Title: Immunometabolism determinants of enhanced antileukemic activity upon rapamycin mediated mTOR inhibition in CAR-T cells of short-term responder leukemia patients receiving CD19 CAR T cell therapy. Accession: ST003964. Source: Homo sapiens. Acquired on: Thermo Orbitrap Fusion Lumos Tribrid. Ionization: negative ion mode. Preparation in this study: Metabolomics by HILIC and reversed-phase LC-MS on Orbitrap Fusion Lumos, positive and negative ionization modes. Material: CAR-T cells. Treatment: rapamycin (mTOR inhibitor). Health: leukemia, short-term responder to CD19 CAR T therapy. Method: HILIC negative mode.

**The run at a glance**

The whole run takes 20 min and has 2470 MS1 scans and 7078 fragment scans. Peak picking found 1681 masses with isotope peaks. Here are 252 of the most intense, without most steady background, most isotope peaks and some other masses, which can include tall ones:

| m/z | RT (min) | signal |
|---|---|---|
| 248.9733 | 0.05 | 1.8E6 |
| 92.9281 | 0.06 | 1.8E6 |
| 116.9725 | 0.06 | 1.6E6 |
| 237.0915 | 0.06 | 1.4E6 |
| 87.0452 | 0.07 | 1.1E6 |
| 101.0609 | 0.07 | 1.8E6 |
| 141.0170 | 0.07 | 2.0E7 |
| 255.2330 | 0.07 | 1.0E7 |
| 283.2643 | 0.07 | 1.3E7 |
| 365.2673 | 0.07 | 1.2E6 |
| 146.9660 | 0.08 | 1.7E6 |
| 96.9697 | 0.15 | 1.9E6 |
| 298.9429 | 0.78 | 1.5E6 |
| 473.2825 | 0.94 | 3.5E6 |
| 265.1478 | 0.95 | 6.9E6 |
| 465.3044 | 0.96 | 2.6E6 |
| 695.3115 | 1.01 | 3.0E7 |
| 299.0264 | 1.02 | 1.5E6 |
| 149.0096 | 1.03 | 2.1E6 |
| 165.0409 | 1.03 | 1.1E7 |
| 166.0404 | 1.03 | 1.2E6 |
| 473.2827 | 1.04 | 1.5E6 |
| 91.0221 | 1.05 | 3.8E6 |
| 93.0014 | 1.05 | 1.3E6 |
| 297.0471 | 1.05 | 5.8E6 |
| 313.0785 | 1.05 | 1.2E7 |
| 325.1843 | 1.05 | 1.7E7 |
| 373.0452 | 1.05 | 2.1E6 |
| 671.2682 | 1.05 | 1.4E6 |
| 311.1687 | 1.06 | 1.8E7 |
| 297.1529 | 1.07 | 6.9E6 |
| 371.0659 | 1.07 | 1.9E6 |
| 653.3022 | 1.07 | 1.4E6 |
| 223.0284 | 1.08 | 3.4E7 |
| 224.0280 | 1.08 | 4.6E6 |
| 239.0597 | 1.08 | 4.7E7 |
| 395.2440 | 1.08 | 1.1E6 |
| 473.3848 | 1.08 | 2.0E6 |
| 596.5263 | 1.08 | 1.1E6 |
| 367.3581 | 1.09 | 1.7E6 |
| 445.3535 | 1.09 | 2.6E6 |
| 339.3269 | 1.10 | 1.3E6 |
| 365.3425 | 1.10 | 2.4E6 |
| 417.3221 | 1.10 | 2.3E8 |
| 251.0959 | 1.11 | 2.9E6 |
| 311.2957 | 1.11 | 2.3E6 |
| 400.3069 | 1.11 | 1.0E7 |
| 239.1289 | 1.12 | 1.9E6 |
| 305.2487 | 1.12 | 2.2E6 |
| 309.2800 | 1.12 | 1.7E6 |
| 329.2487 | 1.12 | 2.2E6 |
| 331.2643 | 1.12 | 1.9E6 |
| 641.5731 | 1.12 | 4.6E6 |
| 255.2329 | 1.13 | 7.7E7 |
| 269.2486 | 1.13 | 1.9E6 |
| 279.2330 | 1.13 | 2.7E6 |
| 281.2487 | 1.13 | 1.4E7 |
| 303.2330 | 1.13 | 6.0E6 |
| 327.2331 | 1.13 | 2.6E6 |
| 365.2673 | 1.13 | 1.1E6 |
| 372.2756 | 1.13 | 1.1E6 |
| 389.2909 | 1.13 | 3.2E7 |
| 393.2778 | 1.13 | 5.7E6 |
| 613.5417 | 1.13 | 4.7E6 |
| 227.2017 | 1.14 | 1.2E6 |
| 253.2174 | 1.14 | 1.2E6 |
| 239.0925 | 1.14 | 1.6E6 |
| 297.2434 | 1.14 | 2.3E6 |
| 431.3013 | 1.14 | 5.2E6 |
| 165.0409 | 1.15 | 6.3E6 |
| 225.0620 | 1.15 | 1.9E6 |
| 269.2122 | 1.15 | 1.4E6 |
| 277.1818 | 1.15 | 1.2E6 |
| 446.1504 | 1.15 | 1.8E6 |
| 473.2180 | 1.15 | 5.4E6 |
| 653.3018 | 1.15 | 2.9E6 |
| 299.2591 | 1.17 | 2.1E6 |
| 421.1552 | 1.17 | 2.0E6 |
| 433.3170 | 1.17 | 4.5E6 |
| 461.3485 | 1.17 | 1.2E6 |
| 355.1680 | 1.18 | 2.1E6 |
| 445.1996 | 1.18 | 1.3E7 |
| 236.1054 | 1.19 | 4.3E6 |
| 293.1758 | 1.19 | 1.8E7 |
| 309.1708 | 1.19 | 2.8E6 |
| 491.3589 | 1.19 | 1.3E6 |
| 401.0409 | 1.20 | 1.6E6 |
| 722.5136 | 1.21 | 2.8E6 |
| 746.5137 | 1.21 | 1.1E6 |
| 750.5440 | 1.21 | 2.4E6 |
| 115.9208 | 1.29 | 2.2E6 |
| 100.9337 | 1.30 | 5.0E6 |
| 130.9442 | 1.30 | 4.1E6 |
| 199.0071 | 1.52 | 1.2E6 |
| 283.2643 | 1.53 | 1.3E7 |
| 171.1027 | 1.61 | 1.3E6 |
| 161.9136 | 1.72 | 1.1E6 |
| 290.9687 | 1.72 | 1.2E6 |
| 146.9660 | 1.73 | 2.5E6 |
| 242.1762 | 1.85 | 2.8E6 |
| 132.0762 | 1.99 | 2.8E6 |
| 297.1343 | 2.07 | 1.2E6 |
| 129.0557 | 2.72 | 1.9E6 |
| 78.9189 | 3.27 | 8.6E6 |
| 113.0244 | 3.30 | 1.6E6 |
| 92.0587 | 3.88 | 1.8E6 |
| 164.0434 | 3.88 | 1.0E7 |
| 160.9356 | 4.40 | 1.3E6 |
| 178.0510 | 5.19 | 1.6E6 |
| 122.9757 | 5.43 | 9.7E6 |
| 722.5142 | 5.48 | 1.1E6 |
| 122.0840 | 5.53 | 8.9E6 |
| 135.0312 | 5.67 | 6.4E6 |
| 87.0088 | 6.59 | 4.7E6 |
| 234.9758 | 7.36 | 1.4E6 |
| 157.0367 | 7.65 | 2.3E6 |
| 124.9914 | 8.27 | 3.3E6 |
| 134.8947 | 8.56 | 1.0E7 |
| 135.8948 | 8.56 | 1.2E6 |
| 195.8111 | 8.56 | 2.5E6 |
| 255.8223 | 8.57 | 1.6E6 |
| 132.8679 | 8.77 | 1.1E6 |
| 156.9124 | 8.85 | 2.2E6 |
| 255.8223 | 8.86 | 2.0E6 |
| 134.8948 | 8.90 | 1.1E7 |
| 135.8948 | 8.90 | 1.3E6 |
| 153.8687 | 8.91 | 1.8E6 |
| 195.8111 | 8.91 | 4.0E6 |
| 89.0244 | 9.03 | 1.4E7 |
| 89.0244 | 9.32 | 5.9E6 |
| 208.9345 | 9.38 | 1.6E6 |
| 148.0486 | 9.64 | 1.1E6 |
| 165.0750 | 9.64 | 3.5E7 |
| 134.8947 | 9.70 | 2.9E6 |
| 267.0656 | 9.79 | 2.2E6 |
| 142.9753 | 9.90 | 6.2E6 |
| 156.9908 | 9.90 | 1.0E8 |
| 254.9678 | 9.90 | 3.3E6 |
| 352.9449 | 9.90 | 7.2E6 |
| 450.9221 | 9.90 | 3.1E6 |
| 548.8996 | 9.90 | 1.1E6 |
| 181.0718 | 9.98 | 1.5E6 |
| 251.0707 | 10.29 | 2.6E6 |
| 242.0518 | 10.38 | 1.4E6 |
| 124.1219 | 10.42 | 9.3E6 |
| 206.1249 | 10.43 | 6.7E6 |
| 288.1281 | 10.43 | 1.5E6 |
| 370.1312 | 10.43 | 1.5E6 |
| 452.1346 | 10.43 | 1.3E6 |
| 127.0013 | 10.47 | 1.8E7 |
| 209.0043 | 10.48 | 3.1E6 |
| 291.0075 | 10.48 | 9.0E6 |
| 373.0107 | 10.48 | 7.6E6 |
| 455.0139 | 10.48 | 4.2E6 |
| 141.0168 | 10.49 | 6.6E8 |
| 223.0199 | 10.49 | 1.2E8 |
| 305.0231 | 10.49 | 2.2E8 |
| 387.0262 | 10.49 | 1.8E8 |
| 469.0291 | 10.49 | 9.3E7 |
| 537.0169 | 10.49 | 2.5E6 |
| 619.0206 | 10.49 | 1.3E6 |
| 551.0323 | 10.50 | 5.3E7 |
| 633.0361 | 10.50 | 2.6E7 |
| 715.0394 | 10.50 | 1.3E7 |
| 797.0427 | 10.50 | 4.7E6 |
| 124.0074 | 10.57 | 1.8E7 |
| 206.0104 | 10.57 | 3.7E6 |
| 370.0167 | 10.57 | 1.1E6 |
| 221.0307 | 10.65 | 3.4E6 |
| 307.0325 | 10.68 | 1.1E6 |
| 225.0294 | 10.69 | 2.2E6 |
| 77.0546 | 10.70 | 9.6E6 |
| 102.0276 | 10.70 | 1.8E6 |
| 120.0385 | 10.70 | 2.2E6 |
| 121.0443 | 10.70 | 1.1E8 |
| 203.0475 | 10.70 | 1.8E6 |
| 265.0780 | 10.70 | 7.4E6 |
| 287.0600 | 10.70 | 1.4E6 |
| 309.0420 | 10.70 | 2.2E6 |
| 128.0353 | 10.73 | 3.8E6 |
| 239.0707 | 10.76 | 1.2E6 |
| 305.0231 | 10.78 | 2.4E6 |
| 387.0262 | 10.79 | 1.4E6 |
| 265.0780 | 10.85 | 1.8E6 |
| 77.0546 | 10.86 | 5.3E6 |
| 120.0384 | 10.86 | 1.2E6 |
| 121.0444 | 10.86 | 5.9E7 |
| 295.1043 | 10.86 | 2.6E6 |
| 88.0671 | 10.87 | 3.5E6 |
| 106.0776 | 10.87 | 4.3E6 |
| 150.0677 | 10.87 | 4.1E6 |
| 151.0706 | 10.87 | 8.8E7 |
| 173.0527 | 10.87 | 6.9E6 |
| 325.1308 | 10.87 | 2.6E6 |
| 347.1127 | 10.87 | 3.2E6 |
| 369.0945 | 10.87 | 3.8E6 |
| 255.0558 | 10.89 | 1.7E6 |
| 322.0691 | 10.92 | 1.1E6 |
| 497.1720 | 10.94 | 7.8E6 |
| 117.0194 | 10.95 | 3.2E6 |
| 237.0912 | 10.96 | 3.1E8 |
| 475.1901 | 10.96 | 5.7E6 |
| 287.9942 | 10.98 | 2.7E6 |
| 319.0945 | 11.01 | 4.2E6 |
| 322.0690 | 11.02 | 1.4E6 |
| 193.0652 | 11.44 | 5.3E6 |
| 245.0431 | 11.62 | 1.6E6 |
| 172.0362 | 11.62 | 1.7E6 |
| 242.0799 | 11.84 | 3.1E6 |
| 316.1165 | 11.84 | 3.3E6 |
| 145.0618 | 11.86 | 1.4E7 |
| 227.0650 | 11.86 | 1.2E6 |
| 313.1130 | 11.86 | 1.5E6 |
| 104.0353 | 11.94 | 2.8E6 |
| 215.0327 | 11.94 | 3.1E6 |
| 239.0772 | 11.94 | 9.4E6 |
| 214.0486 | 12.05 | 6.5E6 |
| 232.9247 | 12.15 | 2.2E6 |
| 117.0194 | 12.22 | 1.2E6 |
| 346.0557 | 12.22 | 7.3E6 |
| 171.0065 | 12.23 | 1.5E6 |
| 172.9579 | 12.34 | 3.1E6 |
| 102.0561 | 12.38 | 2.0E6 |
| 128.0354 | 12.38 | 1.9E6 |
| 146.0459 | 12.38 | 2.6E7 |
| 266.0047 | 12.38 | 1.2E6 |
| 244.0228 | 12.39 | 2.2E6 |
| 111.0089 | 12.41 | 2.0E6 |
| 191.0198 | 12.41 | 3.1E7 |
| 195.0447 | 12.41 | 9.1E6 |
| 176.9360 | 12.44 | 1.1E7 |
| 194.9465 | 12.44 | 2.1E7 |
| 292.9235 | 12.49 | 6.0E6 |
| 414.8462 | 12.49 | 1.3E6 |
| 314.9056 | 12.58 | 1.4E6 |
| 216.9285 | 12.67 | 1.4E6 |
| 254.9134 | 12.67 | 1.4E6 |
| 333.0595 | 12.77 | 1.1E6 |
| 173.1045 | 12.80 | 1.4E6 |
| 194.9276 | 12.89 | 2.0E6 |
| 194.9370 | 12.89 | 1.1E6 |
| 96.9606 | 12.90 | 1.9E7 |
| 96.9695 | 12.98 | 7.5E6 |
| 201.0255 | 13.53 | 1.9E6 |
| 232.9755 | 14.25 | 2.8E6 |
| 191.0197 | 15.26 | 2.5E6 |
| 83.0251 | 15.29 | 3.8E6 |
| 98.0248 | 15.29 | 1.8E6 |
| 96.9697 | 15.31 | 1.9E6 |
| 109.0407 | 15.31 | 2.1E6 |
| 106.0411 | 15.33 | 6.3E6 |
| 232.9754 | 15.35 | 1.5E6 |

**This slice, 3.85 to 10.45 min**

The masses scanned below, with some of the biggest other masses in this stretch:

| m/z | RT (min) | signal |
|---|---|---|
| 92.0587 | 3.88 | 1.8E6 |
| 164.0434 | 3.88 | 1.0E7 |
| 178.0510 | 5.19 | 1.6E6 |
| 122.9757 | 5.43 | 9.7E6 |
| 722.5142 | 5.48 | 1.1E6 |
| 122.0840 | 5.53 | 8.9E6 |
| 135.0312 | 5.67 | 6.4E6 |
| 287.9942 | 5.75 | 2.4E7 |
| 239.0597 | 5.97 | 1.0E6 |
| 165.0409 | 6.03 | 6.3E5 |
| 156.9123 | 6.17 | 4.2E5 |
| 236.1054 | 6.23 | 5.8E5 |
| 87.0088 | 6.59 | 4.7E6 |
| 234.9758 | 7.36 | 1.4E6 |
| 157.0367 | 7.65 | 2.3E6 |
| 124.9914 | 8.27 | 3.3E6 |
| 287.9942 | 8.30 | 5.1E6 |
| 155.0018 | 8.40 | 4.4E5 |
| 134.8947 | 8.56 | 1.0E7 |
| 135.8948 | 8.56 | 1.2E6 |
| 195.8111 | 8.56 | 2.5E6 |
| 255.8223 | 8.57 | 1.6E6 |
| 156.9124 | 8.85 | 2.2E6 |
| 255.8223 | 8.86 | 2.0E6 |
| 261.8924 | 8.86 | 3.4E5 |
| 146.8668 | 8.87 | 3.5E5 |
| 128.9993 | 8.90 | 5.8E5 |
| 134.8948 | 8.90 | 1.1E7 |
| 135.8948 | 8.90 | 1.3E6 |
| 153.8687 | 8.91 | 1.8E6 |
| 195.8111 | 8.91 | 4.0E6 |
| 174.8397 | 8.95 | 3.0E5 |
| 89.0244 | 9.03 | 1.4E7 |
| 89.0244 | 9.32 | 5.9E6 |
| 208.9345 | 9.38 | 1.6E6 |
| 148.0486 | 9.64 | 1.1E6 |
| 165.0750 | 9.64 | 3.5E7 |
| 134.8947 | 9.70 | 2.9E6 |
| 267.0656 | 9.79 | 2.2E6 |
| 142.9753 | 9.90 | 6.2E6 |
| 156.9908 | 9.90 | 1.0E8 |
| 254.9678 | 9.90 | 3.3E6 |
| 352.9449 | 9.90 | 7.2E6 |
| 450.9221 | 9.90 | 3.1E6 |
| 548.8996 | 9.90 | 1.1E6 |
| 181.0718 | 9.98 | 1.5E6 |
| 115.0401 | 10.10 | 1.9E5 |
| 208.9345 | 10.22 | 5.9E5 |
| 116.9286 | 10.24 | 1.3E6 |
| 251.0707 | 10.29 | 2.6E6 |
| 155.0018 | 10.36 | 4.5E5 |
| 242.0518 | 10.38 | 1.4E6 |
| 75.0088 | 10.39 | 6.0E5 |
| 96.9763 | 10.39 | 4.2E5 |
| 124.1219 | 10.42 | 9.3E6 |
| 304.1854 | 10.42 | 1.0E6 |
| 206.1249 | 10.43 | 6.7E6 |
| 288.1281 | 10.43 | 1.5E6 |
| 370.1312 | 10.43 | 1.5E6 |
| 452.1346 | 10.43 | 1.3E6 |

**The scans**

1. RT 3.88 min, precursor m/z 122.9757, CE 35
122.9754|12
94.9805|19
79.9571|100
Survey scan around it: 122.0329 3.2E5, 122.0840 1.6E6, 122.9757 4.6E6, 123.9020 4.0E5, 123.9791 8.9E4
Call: C2H3O4S-; most likely C2H4O4S as [M-H]-. No structure assigned. Estimated probability 1.00. Likely class: Organic sulfonic acids and derivatives.
Annotated peaks:
- 94.9805 = CH3O3S- (CO lost)
- 122.9754 = C2H3O4S- (precursor)
Chance of each structure for C2H4O4S [M-H]-:
- Sulfoacetaldehyde, O=CCS(=O)(=O)O (0.48)
- oxirane-2-sulfonic acid, O=S(=O)(O)C1CO1 (0.04)
- something else (0.48)

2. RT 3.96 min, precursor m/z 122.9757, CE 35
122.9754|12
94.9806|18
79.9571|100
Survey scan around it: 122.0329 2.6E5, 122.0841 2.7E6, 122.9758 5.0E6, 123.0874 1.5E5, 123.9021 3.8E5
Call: C2H3O4S-; most likely C2H4O4S as [M-H]-. No structure assigned. Estimated probability 1.00. Likely class: Organic sulfonic acids and derivatives.
Annotated peaks:
- 94.9806 = CH3O3S- (CO lost)
- 122.9754 = C2H3O4S- (precursor)
Chance of each structure for C2H4O4S [M-H]-:
- Sulfoacetaldehyde, O=CCS(=O)(=O)O (0.48)
- oxirane-2-sulfonic acid, O=S(=O)(O)C1CO1 (0.04)
- something else (0.48)

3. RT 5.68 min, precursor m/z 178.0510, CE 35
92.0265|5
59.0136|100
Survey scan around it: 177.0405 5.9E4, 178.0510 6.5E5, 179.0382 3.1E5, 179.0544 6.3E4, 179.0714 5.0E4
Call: C9H8NO3-; most likely C9H9NO3 as [M-H]-. No structure assigned. Estimated probability 0.99.
Annotated peaks:
- 59.0136 = C2H3O2- (C7H5NO lost)
Chance of each structure for C9H9NO3 [M-H]-:
- 4-Acetamidobenzoic acid, CC(=O)Nc1ccc(C(=O)O)cc1 (0.17)
- phenylcarbamoyl acetate, CC(=O)OC(=O)Nc1ccccc1 (0.08)
- something else (0.75)

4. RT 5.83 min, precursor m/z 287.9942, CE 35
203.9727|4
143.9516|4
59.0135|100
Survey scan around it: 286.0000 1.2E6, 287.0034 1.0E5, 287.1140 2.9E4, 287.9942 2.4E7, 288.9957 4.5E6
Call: By mass alone: 59.0135 C2H3O2-. Ranked ion formulas (unconfirmed): C8H8N3O5P2- 0.23.

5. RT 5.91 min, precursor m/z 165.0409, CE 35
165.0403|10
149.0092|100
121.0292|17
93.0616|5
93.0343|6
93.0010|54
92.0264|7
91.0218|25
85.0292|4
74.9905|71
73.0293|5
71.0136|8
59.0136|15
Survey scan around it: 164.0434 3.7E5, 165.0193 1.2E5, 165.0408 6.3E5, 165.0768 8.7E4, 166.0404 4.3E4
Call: By mass alone: 93.0343 C6H5O-, 73.0293 C3H5O2-, 71.0136 C3H3O2-, 59.0136 C2H3O2-.

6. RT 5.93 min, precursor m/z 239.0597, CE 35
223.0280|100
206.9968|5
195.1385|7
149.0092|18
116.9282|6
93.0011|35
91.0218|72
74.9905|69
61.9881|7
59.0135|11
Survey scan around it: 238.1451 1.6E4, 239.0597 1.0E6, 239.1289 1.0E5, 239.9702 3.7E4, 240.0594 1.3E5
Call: Formula only (level 4): C8H16O6S, [M-H]-.
Annotated peaks:
- 59.0135 = C2H3O2- (C6H12O4S lost)
- 74.9905 = C2H3OS- (C6H12O5 lost)
- 91.0218 = C3H7OS- (C5H8O5 lost)
- 93.0011 = C2H5O2S- (C6H10O4 lost)
- 149.0092 = C4H5O6- (C4H10S lost)
- 223.0280 = C7H11O6S- (CH4 lost)

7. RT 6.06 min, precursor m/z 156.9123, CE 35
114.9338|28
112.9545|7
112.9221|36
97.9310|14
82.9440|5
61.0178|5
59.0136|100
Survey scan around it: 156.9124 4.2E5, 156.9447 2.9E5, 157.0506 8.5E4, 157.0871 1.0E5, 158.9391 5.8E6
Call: Losses from the precursor: CO2 to 112.9221. The spectrum may be mixed.

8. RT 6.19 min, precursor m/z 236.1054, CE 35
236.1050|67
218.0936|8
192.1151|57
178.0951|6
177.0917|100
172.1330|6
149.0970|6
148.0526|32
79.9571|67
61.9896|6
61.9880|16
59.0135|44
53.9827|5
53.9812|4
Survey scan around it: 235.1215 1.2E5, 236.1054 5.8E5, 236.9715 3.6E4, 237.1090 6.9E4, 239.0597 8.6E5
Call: Losses from the precursor: CO2 to 192.1151. By mass alone: 59.0135 C2H3O2-.

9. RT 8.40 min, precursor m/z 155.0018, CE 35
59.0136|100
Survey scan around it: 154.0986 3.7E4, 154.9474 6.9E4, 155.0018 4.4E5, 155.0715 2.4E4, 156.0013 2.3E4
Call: Tentative composition C3H7O5S-. The call may need more than this one scan. Estimated probability 0.84.
Annotated peaks:
- 59.0136 = C2H3O2- (CH4O3S lost)
Chance of each structure for C3H8O5S [M-H]-:
- LLQ, O=S(=O)(O)CC(O)CO (0.45)
- 2,2-dihydroxypropane-1-sulfonic acid, CC(O)(O)CS(=O)(=O)O (0.03)
- something else (0.52)

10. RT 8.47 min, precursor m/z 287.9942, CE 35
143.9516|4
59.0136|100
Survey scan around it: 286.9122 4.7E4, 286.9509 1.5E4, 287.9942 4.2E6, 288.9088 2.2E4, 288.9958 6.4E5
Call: By mass alone: 59.0136 C2H3O2-. Ranked ion formulas (unconfirmed): C8H8N3O5P2- 0.23.

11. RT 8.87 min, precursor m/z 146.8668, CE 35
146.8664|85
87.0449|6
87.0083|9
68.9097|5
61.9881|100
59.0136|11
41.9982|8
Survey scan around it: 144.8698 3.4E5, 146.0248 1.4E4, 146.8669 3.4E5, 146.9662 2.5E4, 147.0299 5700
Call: Unassigned.

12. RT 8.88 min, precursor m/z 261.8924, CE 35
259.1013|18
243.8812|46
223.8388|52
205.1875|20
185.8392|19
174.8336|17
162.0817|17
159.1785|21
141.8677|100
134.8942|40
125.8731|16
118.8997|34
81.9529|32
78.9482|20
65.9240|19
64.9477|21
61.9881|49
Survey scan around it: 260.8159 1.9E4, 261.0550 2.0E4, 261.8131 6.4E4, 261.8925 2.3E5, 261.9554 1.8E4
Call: Reads as inorganic or metal-containing ion. Estimated probability 0.65.

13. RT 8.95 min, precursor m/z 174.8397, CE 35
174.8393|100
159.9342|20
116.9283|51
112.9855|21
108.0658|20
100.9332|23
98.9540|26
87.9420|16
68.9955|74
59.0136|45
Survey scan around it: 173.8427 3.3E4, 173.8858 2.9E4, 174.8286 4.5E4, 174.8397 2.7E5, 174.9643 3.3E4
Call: Reads as inorganic or metal-containing ion. Estimated probability 0.65.

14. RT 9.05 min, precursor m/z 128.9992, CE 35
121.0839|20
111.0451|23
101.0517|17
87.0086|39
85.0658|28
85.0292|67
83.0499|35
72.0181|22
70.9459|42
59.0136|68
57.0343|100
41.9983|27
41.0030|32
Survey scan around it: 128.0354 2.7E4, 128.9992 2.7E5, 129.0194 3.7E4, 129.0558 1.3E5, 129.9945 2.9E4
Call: Unknown.

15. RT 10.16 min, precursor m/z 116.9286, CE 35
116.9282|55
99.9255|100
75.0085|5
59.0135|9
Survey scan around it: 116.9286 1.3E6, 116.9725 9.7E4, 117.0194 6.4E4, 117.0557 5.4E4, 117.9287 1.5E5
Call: No annotation.

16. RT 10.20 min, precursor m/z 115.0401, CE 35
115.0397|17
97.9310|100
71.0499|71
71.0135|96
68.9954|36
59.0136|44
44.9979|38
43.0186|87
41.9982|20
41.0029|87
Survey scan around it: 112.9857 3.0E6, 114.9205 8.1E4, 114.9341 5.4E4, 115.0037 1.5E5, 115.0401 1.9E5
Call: The ion is C5H7O3-. Estimated probability 0.98. The spectrum may be mixed.
Annotated peaks:
- 41.0029 = C2HO- (C3H6O2 lost)
- 43.0186 = C2H3O- (C3H4O2 lost)
- 44.9979 = CHO2- (C4H6O lost)
- 59.0136 = C2H3O2- (C3H4O lost)
- 71.0135 = C3H3O2- (C2H4O lost)
- 71.0499 = C4H7O- (CO2 lost)
- 115.0397 = C5H7O3- (precursor)

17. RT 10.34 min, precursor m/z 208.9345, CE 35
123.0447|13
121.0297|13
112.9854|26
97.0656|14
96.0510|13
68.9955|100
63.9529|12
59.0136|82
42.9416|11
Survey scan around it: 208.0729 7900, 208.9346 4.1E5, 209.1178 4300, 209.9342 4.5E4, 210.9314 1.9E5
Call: Unassigned.

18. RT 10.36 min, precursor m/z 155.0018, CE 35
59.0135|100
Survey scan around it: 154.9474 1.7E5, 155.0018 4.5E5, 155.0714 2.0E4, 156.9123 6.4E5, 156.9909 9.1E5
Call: Tentative composition C3H7O5S-. The call may need more than this one scan. Estimated probability 0.84.
Annotated peaks:
- 59.0135 = C2H3O2- (CH4O3S lost)
Chance of each structure for C3H8O5S [M-H]-:
- LLQ, O=S(=O)(O)CC(O)CO (0.45)
- 2,2-dihydroxypropane-1-sulfonic acid, CC(O)(O)CS(=O)(=O)O (0.03)
- something else (0.52)

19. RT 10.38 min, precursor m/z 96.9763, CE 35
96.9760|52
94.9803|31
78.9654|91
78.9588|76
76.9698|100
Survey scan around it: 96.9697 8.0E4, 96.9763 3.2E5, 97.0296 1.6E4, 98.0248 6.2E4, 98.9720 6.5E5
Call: Reads as inorganic or metal-containing ion. Estimated probability 0.80.

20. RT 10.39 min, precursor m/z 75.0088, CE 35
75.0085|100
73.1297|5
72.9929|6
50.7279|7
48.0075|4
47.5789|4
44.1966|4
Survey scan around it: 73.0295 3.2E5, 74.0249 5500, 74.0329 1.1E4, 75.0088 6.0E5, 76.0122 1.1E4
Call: The ion is C2H3O3-. This scan alone may not settle the call.

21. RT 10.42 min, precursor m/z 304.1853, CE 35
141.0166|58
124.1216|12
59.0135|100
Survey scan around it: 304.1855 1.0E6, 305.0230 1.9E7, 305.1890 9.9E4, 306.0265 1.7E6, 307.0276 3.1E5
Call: Losses from the precursor: C6H12O6 to 124.1216. By mass alone: 59.0135 C2H3O2-.

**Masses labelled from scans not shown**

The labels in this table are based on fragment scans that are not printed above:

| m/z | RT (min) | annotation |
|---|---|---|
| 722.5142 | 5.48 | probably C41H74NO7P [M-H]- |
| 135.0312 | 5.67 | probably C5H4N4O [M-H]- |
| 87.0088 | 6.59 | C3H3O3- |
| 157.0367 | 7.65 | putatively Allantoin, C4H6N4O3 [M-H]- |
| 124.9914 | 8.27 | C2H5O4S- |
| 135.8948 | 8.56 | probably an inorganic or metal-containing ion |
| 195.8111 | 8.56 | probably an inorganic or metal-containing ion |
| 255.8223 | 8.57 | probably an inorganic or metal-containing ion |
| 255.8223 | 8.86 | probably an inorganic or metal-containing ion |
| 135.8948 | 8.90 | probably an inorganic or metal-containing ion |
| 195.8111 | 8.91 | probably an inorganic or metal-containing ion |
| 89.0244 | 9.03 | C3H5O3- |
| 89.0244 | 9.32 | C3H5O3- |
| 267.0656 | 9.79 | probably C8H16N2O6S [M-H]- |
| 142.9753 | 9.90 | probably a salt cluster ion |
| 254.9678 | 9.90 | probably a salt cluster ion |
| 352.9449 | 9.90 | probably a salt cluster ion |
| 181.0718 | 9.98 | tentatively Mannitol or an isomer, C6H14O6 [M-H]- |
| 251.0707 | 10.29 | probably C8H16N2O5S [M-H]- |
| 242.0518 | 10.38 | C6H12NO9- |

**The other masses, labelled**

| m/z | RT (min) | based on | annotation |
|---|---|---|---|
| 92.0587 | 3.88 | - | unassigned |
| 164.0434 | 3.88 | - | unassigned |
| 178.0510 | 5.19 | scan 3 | probably C9H9NO3 [M-H]- |
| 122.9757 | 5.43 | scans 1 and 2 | probably C2H4O4S [M-H]- |
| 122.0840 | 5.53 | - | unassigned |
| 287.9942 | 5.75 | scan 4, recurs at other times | unassigned (perhaps background, or a peak's tail) |
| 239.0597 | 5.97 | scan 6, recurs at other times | probably C8H16O6S [M-H]- (perhaps background, or a peak's tail) |
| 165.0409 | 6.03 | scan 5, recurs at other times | unassigned (perhaps background, or a peak's tail) |
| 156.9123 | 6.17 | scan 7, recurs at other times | unassigned (perhaps background, or a peak's tail) |
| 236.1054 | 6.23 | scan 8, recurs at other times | unassigned (perhaps background, or a peak's tail) |
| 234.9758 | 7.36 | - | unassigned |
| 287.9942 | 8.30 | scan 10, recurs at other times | unassigned (perhaps background, or a peak's tail) |
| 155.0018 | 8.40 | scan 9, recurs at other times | tentatively C3H7O5S- (perhaps background, or a peak's tail) |
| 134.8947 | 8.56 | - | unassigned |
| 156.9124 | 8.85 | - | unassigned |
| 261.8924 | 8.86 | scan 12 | probably an inorganic or metal-containing ion |
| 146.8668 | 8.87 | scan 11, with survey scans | probably an isotope peak of 144.8698 |
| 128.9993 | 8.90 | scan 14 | unassigned |
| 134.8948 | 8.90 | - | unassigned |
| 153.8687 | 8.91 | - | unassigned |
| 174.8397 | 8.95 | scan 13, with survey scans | probably an isotope peak of 172.8426 |
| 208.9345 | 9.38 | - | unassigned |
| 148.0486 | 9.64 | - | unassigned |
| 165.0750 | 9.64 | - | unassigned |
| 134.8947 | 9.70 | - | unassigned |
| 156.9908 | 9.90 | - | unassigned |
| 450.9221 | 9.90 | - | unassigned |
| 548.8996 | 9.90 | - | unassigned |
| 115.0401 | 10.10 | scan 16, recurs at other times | C5H7O3- (the spectrum may be mixed) (perhaps background, or a peak's tail) |
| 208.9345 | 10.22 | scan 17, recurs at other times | unassigned (perhaps background, or a peak's tail) |
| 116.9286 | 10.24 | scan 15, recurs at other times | unassigned (perhaps background, or a peak's tail) |
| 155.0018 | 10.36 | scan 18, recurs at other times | tentatively C3H7O5S- (perhaps background, or a peak's tail) |
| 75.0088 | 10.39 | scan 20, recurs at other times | probably C2H3O3- (perhaps background, or a peak's tail) |
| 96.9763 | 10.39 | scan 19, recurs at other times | probably an inorganic or metal-containing ion (perhaps background, or a peak's tail) |
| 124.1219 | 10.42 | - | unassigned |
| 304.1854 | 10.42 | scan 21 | unassigned |
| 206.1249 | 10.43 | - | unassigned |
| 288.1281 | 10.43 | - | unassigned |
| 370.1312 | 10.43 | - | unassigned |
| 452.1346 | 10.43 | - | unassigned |